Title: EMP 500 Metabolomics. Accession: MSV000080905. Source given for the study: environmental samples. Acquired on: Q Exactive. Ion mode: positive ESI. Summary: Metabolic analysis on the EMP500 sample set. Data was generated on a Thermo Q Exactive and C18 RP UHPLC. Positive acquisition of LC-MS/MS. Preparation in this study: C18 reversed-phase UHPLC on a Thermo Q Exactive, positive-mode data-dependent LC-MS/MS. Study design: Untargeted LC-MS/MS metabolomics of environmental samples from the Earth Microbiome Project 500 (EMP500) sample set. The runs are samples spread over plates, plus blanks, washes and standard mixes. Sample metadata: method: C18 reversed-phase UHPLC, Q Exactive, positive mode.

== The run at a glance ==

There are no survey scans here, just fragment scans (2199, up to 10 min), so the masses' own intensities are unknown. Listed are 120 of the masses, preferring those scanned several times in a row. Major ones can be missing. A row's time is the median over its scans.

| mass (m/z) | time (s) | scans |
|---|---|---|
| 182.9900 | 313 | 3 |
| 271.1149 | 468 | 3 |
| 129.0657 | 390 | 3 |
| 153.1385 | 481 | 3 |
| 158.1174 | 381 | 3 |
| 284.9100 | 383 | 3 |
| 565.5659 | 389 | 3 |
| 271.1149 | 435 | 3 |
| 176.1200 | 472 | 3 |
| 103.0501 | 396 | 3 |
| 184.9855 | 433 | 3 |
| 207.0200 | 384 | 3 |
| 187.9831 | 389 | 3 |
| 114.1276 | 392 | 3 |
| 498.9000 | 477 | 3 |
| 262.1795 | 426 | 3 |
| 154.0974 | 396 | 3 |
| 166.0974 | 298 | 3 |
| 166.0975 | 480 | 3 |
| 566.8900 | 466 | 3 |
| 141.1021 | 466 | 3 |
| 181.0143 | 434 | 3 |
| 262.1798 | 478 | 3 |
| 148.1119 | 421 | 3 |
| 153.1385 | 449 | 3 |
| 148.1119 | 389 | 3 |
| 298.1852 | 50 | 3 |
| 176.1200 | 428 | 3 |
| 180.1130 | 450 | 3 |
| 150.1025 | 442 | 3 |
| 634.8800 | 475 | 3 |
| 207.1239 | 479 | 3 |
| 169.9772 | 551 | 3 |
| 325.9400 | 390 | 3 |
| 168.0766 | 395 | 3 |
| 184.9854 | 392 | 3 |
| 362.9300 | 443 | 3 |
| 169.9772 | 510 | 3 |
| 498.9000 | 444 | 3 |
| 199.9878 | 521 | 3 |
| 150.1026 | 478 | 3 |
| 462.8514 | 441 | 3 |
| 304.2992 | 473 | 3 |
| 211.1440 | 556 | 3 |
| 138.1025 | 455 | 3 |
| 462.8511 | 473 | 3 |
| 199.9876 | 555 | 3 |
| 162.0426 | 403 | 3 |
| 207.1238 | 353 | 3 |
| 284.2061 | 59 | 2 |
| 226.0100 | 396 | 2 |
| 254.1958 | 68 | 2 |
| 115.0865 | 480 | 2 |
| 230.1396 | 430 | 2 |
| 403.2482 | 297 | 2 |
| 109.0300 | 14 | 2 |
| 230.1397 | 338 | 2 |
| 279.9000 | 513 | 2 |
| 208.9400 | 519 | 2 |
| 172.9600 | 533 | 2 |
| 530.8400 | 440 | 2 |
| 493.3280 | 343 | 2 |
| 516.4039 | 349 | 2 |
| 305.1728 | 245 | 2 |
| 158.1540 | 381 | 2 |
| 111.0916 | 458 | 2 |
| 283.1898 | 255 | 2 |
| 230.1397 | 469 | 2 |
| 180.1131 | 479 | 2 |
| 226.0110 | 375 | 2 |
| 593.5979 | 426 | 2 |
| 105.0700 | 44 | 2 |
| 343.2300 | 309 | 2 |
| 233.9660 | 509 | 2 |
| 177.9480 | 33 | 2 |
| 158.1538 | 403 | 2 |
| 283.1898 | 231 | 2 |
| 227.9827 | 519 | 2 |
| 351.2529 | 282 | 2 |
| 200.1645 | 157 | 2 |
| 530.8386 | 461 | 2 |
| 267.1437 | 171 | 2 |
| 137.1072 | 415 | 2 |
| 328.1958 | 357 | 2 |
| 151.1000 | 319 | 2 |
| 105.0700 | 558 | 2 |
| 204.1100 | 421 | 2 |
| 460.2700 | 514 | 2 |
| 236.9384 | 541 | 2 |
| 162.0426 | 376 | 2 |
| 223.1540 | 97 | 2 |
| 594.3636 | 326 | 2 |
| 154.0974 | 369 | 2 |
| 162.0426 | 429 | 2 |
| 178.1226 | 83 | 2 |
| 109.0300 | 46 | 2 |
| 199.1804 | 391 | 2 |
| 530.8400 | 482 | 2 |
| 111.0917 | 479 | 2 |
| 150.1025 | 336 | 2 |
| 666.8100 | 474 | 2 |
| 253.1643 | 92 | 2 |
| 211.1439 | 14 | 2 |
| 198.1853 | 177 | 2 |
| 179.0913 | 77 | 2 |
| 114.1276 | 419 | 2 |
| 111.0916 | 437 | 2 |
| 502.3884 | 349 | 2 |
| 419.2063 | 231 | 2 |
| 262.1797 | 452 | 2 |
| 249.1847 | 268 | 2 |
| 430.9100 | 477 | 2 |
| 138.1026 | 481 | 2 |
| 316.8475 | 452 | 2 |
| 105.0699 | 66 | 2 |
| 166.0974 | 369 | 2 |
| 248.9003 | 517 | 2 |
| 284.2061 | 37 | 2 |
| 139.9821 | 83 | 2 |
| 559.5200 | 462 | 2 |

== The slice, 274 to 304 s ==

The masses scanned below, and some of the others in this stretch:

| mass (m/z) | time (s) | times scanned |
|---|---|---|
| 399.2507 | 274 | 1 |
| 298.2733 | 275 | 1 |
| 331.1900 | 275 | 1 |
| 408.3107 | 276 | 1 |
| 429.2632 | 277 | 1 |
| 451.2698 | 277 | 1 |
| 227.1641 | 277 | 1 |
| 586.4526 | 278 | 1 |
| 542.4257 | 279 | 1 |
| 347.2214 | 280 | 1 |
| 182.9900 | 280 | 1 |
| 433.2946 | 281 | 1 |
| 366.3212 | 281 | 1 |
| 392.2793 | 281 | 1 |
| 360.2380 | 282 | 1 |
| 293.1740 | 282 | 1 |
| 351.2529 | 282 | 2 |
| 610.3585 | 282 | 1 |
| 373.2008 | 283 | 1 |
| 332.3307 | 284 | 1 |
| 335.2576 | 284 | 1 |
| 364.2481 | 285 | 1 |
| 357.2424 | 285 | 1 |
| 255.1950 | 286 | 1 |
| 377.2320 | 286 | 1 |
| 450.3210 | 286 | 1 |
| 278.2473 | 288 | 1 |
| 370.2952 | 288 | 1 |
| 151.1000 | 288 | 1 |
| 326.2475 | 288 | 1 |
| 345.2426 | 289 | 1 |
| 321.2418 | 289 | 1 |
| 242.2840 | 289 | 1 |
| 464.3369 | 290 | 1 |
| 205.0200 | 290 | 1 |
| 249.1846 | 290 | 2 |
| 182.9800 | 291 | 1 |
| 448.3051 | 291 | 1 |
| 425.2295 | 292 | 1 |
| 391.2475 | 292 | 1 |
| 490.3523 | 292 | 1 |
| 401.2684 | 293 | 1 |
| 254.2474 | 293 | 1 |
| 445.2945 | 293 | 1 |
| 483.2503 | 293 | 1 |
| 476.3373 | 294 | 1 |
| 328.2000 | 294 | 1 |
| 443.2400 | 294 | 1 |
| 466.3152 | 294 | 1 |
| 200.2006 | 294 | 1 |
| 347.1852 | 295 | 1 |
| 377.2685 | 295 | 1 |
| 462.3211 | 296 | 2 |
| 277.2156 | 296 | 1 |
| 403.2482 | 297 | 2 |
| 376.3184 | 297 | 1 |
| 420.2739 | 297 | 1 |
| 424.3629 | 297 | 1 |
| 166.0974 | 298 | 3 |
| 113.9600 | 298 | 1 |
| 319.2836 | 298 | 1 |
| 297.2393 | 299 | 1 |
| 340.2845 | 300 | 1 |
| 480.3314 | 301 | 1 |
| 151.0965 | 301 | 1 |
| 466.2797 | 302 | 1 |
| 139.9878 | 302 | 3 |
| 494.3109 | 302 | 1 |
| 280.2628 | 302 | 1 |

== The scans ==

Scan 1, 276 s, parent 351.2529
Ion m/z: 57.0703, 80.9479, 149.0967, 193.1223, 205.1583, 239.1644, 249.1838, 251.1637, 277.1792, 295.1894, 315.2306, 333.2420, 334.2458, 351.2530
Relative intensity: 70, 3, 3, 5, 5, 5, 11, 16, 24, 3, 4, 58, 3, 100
The ion is C21H35O4+.
Peak formulas, by exact mass: 351.2530 = C21H35O4+ (precursor); 333.2420 = C21H33O3+ (H2O lost); 315.2306 = C21H31O2+ (2 H2O lost); 295.1894 = C17H27O4+ (C4H8 lost); 277.1792 = C17H25O3+ (C4H10O lost); 251.1637 = C15H23O3+; 249.1838 = C16H25O2+; 239.1644 = C14H23O3+; 205.1583 = C14H21O+; 193.1223 = C12H17O2+; 149.0967 = C10H13O+; 57.0703 = C4H9+

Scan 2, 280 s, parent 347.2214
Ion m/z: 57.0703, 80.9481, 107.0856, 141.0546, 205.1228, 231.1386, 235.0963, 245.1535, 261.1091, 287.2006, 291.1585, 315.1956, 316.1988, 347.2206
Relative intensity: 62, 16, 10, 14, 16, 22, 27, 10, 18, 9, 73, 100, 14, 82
Likely formula C21H30O4 ([M+H]+, ion C21H31O4+).
Peak formulas, by exact mass: 347.2206 = C21H31O4+ (precursor); 315.1956 = C20H27O3+ (CH4O lost); 291.1585 = C17H23O4+ (C4H8 lost); 287.2006 = C19H27O2+ (C2H4O2 lost); 245.1535 = C16H21O2+; 235.0963 = C13H15O4+; 231.1386 = C15H19O2+; 205.1228 = C13H17O2+; 141.0546 = C7H9O3+; 107.0856 = C8H11+; 57.0703 = C4H9+

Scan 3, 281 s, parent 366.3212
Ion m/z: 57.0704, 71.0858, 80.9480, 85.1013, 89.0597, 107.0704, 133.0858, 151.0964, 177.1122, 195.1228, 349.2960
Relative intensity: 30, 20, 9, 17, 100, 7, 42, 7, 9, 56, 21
Likely formula C19H40O5 ([M+NH4]+, ion C19H44NO5+).
Peak formulas, by exact mass: 349.2960 = C19H41O5+ (NH3 lost); 195.1228 = C8H19O5+; 151.0964 = C6H15O4+; 107.0704 = C4H11O3+; 85.1013 = C6H13+; 71.0858 = C5H11+; 57.0704 = C4H9+
Structure candidates for C19H40O5 [M+NH4]+, most likely first: 2-[2-[2-(2-undecoxyethoxy)ethoxy]ethoxy]ethanol, CCCCCCCCCCCOCCOCCOCCOCCO (0.49); none of these (0.51)

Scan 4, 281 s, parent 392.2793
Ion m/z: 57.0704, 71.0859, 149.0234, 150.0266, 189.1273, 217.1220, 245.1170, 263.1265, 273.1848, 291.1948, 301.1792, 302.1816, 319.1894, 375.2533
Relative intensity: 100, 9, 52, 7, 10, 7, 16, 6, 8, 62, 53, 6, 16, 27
Likely formula C23H34O4 ([M+NH4]+, ion C23H38NO4+).
Peak formulas, by exact mass: 375.2533 = C23H35O4+ (NH3 lost); 319.1894 = C19H27O4+ (C4H11N lost); 291.1948 = C18H27O3+; 273.1848 = C18H25O2+; 263.1265 = C15H19O4+; 217.1220 = C14H17O2+; 189.1273 = C13H17O+; 149.0234 = C8H5O3+; 71.0859 = C5H11+; 57.0704 = C4H9+

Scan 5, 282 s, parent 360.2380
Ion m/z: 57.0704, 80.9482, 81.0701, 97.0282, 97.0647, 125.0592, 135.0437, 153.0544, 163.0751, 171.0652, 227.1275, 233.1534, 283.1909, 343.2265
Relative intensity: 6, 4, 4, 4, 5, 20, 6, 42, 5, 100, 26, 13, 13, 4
Likely formula C18H30O6 ([M+NH4]+, ion C18H34NO6+).
Peak formulas, by exact mass: 283.1909 = C16H27O4+ (C2H7NO2 lost); 233.1534 = C15H21O2+; 227.1275 = C12H19O4+; 171.0652 = C8H11O4+; 163.0751 = C10H11O2+; 153.0544 = C8H9O3+; 135.0437 = C8H7O2+; 125.0592 = C7H9O2+; 97.0647 = C6H9O+; 97.0282 = C5H5O2+; 81.0701 = C6H9+; 57.0704 = C4H9+

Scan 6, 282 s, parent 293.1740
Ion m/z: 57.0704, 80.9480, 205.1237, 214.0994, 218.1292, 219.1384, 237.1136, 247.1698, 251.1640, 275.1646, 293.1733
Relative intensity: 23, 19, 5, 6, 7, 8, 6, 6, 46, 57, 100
Likely formula C17H24O4 ([M+H]+, ion C17H25O4+).
Peak formulas, by exact mass: 293.1733 = C17H25O4+ (precursor); 275.1646 = C17H23O3+ (H2O lost); 251.1640 = C15H23O3+ (C2H2O lost); 247.1698 = C16H23O2+ (CH2O2 lost); 237.1136 = C13H17O4+ (C4H8 lost); 219.1384 = C14H19O2+ (C3H6O2 lost); 218.1292 = C14H18O2+•; 205.1237 = C13H17O2+ (C4H8O2 lost); 57.0704 = C4H9+
Structure candidates for C17H24O4 [M+H]+, most likely first: (2,6-ditert-butyl-3-formyl-4-hydroxyphenyl) acetate, CC(=O)Oc1c(C(C)(C)C)cc(O)c(C=O)c1C(C)(C)C (0.16); 3-(3,5-ditert-butyl-2,4-dihydroxyphenyl)prop-2-enoic acid, CC(C)(C)c1cc(C=CC(=O)O)c(O)c(C(C)(C)C)c1O (0.04); none of these (0.80)

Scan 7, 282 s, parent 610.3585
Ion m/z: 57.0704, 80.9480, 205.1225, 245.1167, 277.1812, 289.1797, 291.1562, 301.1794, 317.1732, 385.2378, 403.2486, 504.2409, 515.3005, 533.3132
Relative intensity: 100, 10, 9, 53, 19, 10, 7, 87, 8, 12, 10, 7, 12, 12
Likely formula C32H48O10 ([M+NH4]+, ion C32H52NO10+).
Peak formulas, by exact mass: 533.3132 = C30H45O8+ (C2H7NO2 lost); 515.3005 = C30H43O7+; 403.2486 = C24H35O5+; 385.2378 = C24H33O4+; 317.1732 = C19H25O4+; 301.1794 = C19H25O3+; 289.1797 = C18H25O3+; 277.1812 = C17H25O3+; 245.1167 = C15H17O3+; 205.1225 = C13H17O2+; 57.0704 = C4H9+

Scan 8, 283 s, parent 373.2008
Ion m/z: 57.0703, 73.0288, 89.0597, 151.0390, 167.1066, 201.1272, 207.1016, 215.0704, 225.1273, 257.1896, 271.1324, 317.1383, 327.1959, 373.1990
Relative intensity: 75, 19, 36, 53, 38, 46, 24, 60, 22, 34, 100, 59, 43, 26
Likely formula C22H28O5 ([M+H]+, ion C22H29O5+).
Peak formulas, by exact mass: 373.1990 = C22H29O5+ (precursor); 327.1959 = C21H27O3+ (CH2O2 lost); 317.1383 = C18H21O5+ (C4H8 lost); 271.1324 = C17H19O3+; 257.1896 = C18H25O+; 225.1273 = C16H17O+; 215.0704 = C13H11O3+; 207.1016 = C12H15O3+; 201.1272 = C14H17O+; 167.1066 = C10H15O2+; 151.0390 = C8H7O3+; 73.0288 = C3H5O2+; 57.0703 = C4H9+

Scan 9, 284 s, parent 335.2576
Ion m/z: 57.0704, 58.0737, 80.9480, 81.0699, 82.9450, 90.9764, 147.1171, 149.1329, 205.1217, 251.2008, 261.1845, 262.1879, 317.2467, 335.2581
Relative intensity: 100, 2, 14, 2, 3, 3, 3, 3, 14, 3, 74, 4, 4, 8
The ion is C21H35O3+.
Peak formulas, by exact mass: 335.2581 = C21H35O3+ (precursor); 317.2467 = C21H33O2+ (H2O lost); 261.1845 = C17H25O2+ (C4H10O lost); 205.1217 = C13H17O2+; 57.0704 = C4H9+

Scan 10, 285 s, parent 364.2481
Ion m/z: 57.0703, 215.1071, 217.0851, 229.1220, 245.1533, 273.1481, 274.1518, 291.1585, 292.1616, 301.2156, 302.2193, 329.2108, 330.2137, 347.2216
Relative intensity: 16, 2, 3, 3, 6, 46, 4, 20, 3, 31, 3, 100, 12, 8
Likely formula C21H30O4 ([M+NH4]+, ion C21H34NO4+).
Peak formulas, by exact mass: 347.2216 = C21H31O4+ (NH3 lost); 329.2108 = C21H29O3+ (H2O + NH3 lost); 301.2156 = C20H29O2+ (CH5NO2 lost); 291.1585 = C17H23O4+ (C4H11N lost); 245.1533 = C16H21O2+; 57.0703 = C4H9+

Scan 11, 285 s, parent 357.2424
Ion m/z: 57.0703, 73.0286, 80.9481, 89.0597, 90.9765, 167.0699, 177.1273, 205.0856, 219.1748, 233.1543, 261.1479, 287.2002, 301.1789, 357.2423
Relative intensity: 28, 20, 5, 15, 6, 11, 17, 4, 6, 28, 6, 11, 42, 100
The ion is C23H33O3+.
Peak formulas, by exact mass: 357.2423 = C23H33O3+ (precursor); 301.1789 = C19H25O3+ (C4H8 lost); 287.2002 = C19H27O2+ (C4H6O lost); 261.1479 = C16H21O3+ (C7H12 lost); 233.1543 = C15H21O2+; 219.1748 = C15H23O+; 205.0856 = C12H13O3+; 177.1273 = C12H17O+; 167.0699 = C9H11O3+; 73.0286 = C3H5O2+; 57.0703 = C4H9+

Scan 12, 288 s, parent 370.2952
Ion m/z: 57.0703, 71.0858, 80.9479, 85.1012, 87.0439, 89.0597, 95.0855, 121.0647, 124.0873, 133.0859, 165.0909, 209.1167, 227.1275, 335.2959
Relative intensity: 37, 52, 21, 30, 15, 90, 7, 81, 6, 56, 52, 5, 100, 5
Likely formula C21H36O4 ([M+NH4]+, ion C21H40NO4+).
Peak formulas, by exact mass: 227.1275 = C12H19O4+; 165.0909 = C10H13O2+; 121.0647 = C8H9O+; 95.0855 = C7H11+; 87.0439 = C4H7O2+; 85.1012 = C6H13+; 71.0858 = C5H11+; 57.0703 = C4H9+

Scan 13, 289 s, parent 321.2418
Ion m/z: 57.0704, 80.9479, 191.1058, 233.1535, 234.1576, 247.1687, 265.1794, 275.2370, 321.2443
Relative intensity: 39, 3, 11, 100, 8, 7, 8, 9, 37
The ion is C20H33O3+.
Peak formulas, by exact mass: 321.2443 = C20H33O3+ (precursor); 275.2370 = C19H31O+ (CH2O2 lost); 265.1794 = C16H25O3+ (C4H8 lost); 247.1687 = C16H23O2+ (C4H10O lost); 233.1535 = C15H21O2+ (C5H12O lost); 191.1058 = C12H15O2+; 57.0704 = C4H9+

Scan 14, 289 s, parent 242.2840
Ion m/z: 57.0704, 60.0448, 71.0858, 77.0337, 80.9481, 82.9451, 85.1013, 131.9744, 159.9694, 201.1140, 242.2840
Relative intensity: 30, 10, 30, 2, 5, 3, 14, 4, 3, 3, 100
The ion is C16H36N+. Class: Organonitrogen compounds.
Peak formulas, by exact mass: 242.2840 = C16H36N+ (precursor); 85.1013 = C6H13+; 71.0858 = C5H11+; 57.0704 = C4H9+

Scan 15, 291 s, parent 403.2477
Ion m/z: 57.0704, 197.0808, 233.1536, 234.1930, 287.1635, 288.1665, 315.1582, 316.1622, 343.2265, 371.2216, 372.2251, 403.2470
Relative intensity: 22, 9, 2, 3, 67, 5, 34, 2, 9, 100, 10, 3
Likely formula C24H34O5 ([M+H]+, ion C24H35O5+).
Peak formulas, by exact mass: 403.2470 = C24H35O5+ (precursor); 371.2216 = C23H31O4+ (CH4O lost); 343.2265 = C22H31O3+ (C2H4O2 lost); 315.1582 = C19H23O4+ (C5H12O lost); 287.1635 = C18H23O3+; 197.0808 = C10H13O4+; 57.0704 = C4H9+

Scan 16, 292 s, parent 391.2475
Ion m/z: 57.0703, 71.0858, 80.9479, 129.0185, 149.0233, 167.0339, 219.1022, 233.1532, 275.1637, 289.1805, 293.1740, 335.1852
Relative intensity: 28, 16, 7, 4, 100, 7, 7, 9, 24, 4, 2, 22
Likely formula C23H34O5 ([M+H]+, ion C23H35O5+).
Peak formulas, by exact mass: 335.1852 = C19H27O5+ (C4H8 lost); 275.1637 = C17H23O3+; 233.1532 = C15H21O2+; 219.1022 = C13H15O3+; 167.0339 = C8H7O4+; 149.0233 = C8H5O3+; 129.0185 = C5H5O4+; 71.0858 = C5H11+; 57.0703 = C4H9+

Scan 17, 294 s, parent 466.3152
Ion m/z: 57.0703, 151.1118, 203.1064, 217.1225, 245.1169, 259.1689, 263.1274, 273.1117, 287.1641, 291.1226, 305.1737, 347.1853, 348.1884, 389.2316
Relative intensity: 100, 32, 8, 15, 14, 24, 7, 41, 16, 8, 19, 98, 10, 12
Likely formula C26H40O6 ([M+NH4]+, ion C26H44NO6+).
Peak formulas, by exact mass: 389.2316 = C23H33O5+; 305.1737 = C18H25O4+; 263.1274 = C15H19O4+; 259.1689 = C17H23O2+; 245.1169 = C15H17O3+; 217.1225 = C14H17O2+; 203.1064 = C13H15O2+; 151.1118 = C10H15O+; 57.0703 = C4H9+

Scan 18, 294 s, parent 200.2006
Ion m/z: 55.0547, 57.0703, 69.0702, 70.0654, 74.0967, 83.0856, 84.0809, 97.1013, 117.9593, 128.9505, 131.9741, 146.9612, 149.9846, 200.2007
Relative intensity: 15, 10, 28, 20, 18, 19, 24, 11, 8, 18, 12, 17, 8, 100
Likely formula C12H25NO ([M+H]+, ion C12H26NO+).
Peak formulas, by exact mass: 200.2007 = C12H26NO+ (precursor); 97.1013 = C7H13+; 84.0809 = C5H10N+; 83.0856 = C6H11+; 74.0967 = C4H12N+; 70.0654 = C4H8N+; 69.0702 = C5H9+; 57.0703 = C4H9+; 55.0547 = C4H7+

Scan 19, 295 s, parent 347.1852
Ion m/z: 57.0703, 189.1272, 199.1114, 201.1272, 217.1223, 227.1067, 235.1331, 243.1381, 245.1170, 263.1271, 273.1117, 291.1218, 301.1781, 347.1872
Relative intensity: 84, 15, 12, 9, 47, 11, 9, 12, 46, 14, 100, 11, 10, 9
The ion is C20H27O5+.
Peak formulas, by exact mass: 347.1872 = C20H27O5+ (precursor); 301.1781 = C19H25O3+ (CH2O2 lost); 291.1218 = C16H19O5+ (C4H8 lost); 273.1117 = C16H17O4+ (C4H10O lost); 263.1271 = C15H19O4+ (C5H8O lost); 245.1170 = C15H17O3+; 243.1381 = C16H19O2+; 235.1331 = C14H19O3+; 227.1067 = C15H15O2+; 217.1223 = C14H17O2+; 201.1272 = C14H17O+; 199.1114 = C14H15O+; 189.1272 = C13H17O+; 57.0703 = C4H9+

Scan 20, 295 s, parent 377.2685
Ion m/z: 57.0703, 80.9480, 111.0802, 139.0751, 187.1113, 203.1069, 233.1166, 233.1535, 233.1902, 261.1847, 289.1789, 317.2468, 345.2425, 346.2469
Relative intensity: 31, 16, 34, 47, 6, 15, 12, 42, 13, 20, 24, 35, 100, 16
Likely formula C23H36O4 ([M+H]+, ion C23H37O4+).
Peak formulas, by exact mass: 345.2425 = C22H33O3+ (CH4O lost); 317.2468 = C21H33O2+ (C2H4O2 lost); 289.1789 = C18H25O3+ (C5H12O lost); 261.1847 = C17H25O2+; 233.1902 = C16H25O+; 233.1535 = C15H21O2+; 233.1166 = C14H17O3+; 203.1069 = C13H15O2+; 187.1113 = C13H15O+; 139.0751 = C8H11O2+; 111.0802 = C7H11O+; 57.0703 = C4H9+

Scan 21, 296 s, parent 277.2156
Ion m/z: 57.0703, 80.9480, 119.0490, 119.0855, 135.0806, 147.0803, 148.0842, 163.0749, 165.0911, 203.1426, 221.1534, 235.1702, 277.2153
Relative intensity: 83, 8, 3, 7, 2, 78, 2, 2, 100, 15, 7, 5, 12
The ion is C18H29O2+.
Peak formulas, by exact mass: 277.2153 = C18H29O2+ (precursor); 235.1702 = C15H23O2+ (C3H6 lost); 221.1534 = C14H21O2+ (C4H8 lost); 203.1426 = C14H19O+ (C4H10O lost); 165.0911 = C10H13O2+; 147.0803 = C10H11O+; 119.0855 = C9H11+; 57.0703 = C4H9+

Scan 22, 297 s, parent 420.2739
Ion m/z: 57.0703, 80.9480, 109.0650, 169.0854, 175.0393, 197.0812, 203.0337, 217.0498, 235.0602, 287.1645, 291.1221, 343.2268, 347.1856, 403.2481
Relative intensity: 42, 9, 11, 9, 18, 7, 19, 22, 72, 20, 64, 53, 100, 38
Elutes with scan 15, and together they fit one molecule, C24H34O5, as [M+H]+ there and [M+NH4]+ here. So this ion is probably C24H38NO5+.
Peak formulas, by exact mass: 403.2481 = C24H35O5+ (NH3 lost); 347.1856 = C20H27O5+ (C4H11N lost); 343.2268 = C22H31O3+ (C2H7NO2 lost); 291.1221 = C16H19O5+; 287.1645 = C18H23O3+; 235.0602 = C12H11O5+; 217.0498 = C12H9O4+; 203.0337 = C11H7O4+; 197.0812 = C10H13O4+; 175.0393 = C10H7O3+; 169.0854 = C9H13O3+; 109.0650 = C7H9O+; 57.0703 = C4H9+

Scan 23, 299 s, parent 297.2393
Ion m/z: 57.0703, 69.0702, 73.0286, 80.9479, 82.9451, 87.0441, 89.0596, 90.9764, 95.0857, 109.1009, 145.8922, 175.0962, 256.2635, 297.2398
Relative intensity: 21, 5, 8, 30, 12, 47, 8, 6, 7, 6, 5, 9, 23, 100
Likely formula C16H34O3 ([M+Na]+, ion C16H34NaO3+). Class: Organooxygen compounds. Another ion of the same compound would help confirm this.
Peak formulas, by exact mass: 297.2398 = C16H34NaO3+ (precursor); 109.1009 = C8H13+; 95.0857 = C7H11+; 87.0441 = C4H7O2+; 73.0286 = C3H5O2+; 69.0702 = C5H9+; 57.0703 = C4H9+

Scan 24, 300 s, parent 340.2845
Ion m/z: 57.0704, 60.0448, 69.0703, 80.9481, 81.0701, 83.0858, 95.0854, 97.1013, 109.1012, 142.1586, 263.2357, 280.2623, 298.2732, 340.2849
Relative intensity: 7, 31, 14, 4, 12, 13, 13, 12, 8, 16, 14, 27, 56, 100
Likely formula C20H37NO3 ([M+H]+, ion C20H38NO3+). Class: Fatty Acyls.
Peak formulas, by exact mass: 340.2849 = C20H38NO3+ (precursor); 298.2732 = C18H36NO2+ (C2H2O lost); 280.2623 = C18H34NO+ (C2H4O2 lost); 263.2357 = C18H31O+ (C2H7NO2 lost); 142.1586 = C9H20N+; 109.1012 = C8H13+; 97.1013 = C7H13+; 95.0854 = C7H11+; 83.0858 = C6H11+; 81.0701 = C6H9+; 69.0703 = C5H9+; 60.0448 = C2H6NO+; 57.0704 = C4H9+

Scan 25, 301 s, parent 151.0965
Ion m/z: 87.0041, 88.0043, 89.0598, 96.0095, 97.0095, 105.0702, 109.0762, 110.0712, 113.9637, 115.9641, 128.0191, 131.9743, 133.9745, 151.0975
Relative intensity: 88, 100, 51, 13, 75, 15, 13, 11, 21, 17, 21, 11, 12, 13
The ion is C6H15O4+. Much of the strong signal is not assigned to this ion.

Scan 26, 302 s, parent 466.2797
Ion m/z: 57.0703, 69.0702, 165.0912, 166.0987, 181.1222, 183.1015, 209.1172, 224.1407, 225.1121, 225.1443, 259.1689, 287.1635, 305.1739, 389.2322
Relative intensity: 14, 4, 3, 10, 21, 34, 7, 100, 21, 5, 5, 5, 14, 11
Likely formula C25H36O7 ([M+NH4]+, ion C25H40NO7+).
Peak formulas, by exact mass: 389.2322 = C23H33O5+ (C2H7NO2 lost); 305.1739 = C18H25O4+; 287.1635 = C18H23O3+; 259.1689 = C17H23O2+; 225.1121 = C12H17O4+; 224.1407 = C13H20O3+•; 209.1172 = C12H17O3+; 183.1015 = C10H15O3+; 181.1222 = C11H17O2+; 69.0702 = C5H9+; 57.0703 = C4H9+

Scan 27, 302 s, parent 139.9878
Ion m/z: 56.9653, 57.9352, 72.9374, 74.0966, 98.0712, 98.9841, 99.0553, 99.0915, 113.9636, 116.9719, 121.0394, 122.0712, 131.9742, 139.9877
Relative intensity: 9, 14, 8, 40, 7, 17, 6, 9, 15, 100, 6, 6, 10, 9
Likely inorganic or metal-containing ion. This scan alone may not settle the call.

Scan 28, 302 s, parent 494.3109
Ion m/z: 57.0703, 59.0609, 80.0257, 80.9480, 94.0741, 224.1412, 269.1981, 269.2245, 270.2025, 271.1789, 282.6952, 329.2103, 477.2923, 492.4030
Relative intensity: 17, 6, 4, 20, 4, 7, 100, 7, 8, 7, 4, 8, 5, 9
Low-mass fragments fit 59.0609 C2H7N2+, 57.0703 C4H9+.

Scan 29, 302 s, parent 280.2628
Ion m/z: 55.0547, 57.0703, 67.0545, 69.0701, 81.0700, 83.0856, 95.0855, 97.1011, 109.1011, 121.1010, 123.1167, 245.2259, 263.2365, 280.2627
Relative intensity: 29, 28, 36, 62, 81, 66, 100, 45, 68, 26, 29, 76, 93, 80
Tentatively the lipid FA 18:2 amide (C18H33NO, [M+H]+).
Peak formulas, by exact mass: 280.2627 = C18H34NO+ (precursor); 263.2365 = C18H31O+ (NH3 lost); 245.2259 = C18H29+ (H2O + NH3 lost); 123.1167 = C9H15+; 121.1010 = C9H13+; 109.1011 = C8H13+; 97.1011 = C7H13+; 95.0855 = C7H11+; 83.0856 = C6H11+; 81.0700 = C6H9+; 69.0701 = C5H9+; 67.0545 = C5H7+; 57.0703 = C4H9+; 55.0547 = C4H7+

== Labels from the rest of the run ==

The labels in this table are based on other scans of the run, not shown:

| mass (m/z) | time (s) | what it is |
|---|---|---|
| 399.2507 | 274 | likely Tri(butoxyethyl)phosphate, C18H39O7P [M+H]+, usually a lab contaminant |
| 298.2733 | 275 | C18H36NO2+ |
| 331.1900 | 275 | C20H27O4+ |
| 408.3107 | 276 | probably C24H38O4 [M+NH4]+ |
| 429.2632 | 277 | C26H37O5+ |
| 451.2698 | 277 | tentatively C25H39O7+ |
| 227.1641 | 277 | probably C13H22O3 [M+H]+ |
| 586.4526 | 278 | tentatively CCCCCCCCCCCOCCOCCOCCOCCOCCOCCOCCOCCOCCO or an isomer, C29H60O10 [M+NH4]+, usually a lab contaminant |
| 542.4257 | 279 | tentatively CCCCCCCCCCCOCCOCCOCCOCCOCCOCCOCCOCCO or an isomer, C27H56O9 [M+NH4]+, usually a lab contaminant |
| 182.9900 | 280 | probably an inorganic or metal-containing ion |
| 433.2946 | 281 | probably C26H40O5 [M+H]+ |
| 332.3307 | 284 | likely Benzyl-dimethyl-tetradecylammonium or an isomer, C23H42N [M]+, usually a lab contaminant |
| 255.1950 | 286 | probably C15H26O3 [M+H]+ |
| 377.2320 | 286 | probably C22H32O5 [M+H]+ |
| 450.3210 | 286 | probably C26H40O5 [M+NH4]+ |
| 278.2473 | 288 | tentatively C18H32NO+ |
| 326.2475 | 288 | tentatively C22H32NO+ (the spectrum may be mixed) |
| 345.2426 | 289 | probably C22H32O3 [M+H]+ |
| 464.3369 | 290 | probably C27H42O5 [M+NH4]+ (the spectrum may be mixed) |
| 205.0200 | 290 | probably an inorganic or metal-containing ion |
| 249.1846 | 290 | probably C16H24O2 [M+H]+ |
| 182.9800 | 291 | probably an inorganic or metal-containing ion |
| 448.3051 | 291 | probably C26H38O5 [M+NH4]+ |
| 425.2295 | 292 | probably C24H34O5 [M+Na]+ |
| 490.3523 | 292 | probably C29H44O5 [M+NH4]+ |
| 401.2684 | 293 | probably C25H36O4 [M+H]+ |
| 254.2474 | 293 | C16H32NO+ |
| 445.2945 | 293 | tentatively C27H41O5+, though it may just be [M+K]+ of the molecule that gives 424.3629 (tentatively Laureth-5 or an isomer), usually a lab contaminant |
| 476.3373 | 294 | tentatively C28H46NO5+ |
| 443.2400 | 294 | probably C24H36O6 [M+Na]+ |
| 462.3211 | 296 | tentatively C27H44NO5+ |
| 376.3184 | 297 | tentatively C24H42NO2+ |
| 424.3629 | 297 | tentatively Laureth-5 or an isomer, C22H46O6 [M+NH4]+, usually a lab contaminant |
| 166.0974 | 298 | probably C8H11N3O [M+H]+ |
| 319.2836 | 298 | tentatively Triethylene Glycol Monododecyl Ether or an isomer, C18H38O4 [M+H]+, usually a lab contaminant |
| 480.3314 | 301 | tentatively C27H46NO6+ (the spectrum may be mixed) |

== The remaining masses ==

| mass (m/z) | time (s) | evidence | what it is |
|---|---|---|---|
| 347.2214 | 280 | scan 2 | probably C21H30O4 [M+H]+ |
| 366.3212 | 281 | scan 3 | probably C19H40O5 [M+NH4]+ |
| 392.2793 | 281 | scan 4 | probably C23H34O4 [M+NH4]+ |
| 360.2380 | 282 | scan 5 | probably C18H30O6 [M+NH4]+ |
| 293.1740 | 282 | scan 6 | probably C17H24O4 [M+H]+ |
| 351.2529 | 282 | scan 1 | C21H35O4+ |
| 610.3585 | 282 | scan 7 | probably C32H48O10 [M+NH4]+ |
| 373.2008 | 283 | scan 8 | probably C22H28O5 [M+H]+ |
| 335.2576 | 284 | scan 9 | C21H35O3+ |
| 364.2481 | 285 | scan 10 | probably C21H30O4 [M+NH4]+ |
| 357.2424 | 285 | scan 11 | C23H33O3+ |
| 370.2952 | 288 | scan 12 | probably C21H36O4 [M+NH4]+ |
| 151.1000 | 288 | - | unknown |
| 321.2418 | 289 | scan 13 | C20H33O3+ |
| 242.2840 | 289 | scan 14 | C16H36N+ |
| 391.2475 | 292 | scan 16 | probably C23H34O5 [M+H]+ |
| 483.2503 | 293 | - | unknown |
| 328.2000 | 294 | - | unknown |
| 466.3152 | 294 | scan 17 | probably C26H40O6 [M+NH4]+ |
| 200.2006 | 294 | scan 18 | probably C12H25NO [M+H]+ |
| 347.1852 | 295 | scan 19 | C20H27O5+ |
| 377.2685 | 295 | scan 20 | probably C23H36O4 [M+H]+ |
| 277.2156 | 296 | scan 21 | C18H29O2+ |
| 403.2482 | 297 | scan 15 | probably C24H34O5 [M+H]+ |
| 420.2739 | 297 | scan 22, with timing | probably [M+NH4]+ of the molecule that gives 403.2482 (C24H34O5) |
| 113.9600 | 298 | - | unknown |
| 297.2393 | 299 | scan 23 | probably C16H34O3 [M+Na]+ |
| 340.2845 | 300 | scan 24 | probably C20H37NO3 [M+H]+ |
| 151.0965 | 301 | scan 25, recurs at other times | probably C6H15O4+ (the spectrum may be mixed) (perhaps background, or a peak's tail) |
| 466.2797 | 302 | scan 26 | probably C25H36O7 [M+NH4]+ |
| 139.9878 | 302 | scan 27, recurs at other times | probably an inorganic or metal-containing ion (perhaps background, or a peak's tail) |
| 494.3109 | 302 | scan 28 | unknown |
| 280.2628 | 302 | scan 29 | tentatively FA 18:2 amide, C18H33NO [M+H]+ |

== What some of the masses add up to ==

- At 297 s, 2 masses probably come from one molecule, C24H34O5: 403.2482 [M+H]+ and 420.2739 [M+NH4]+.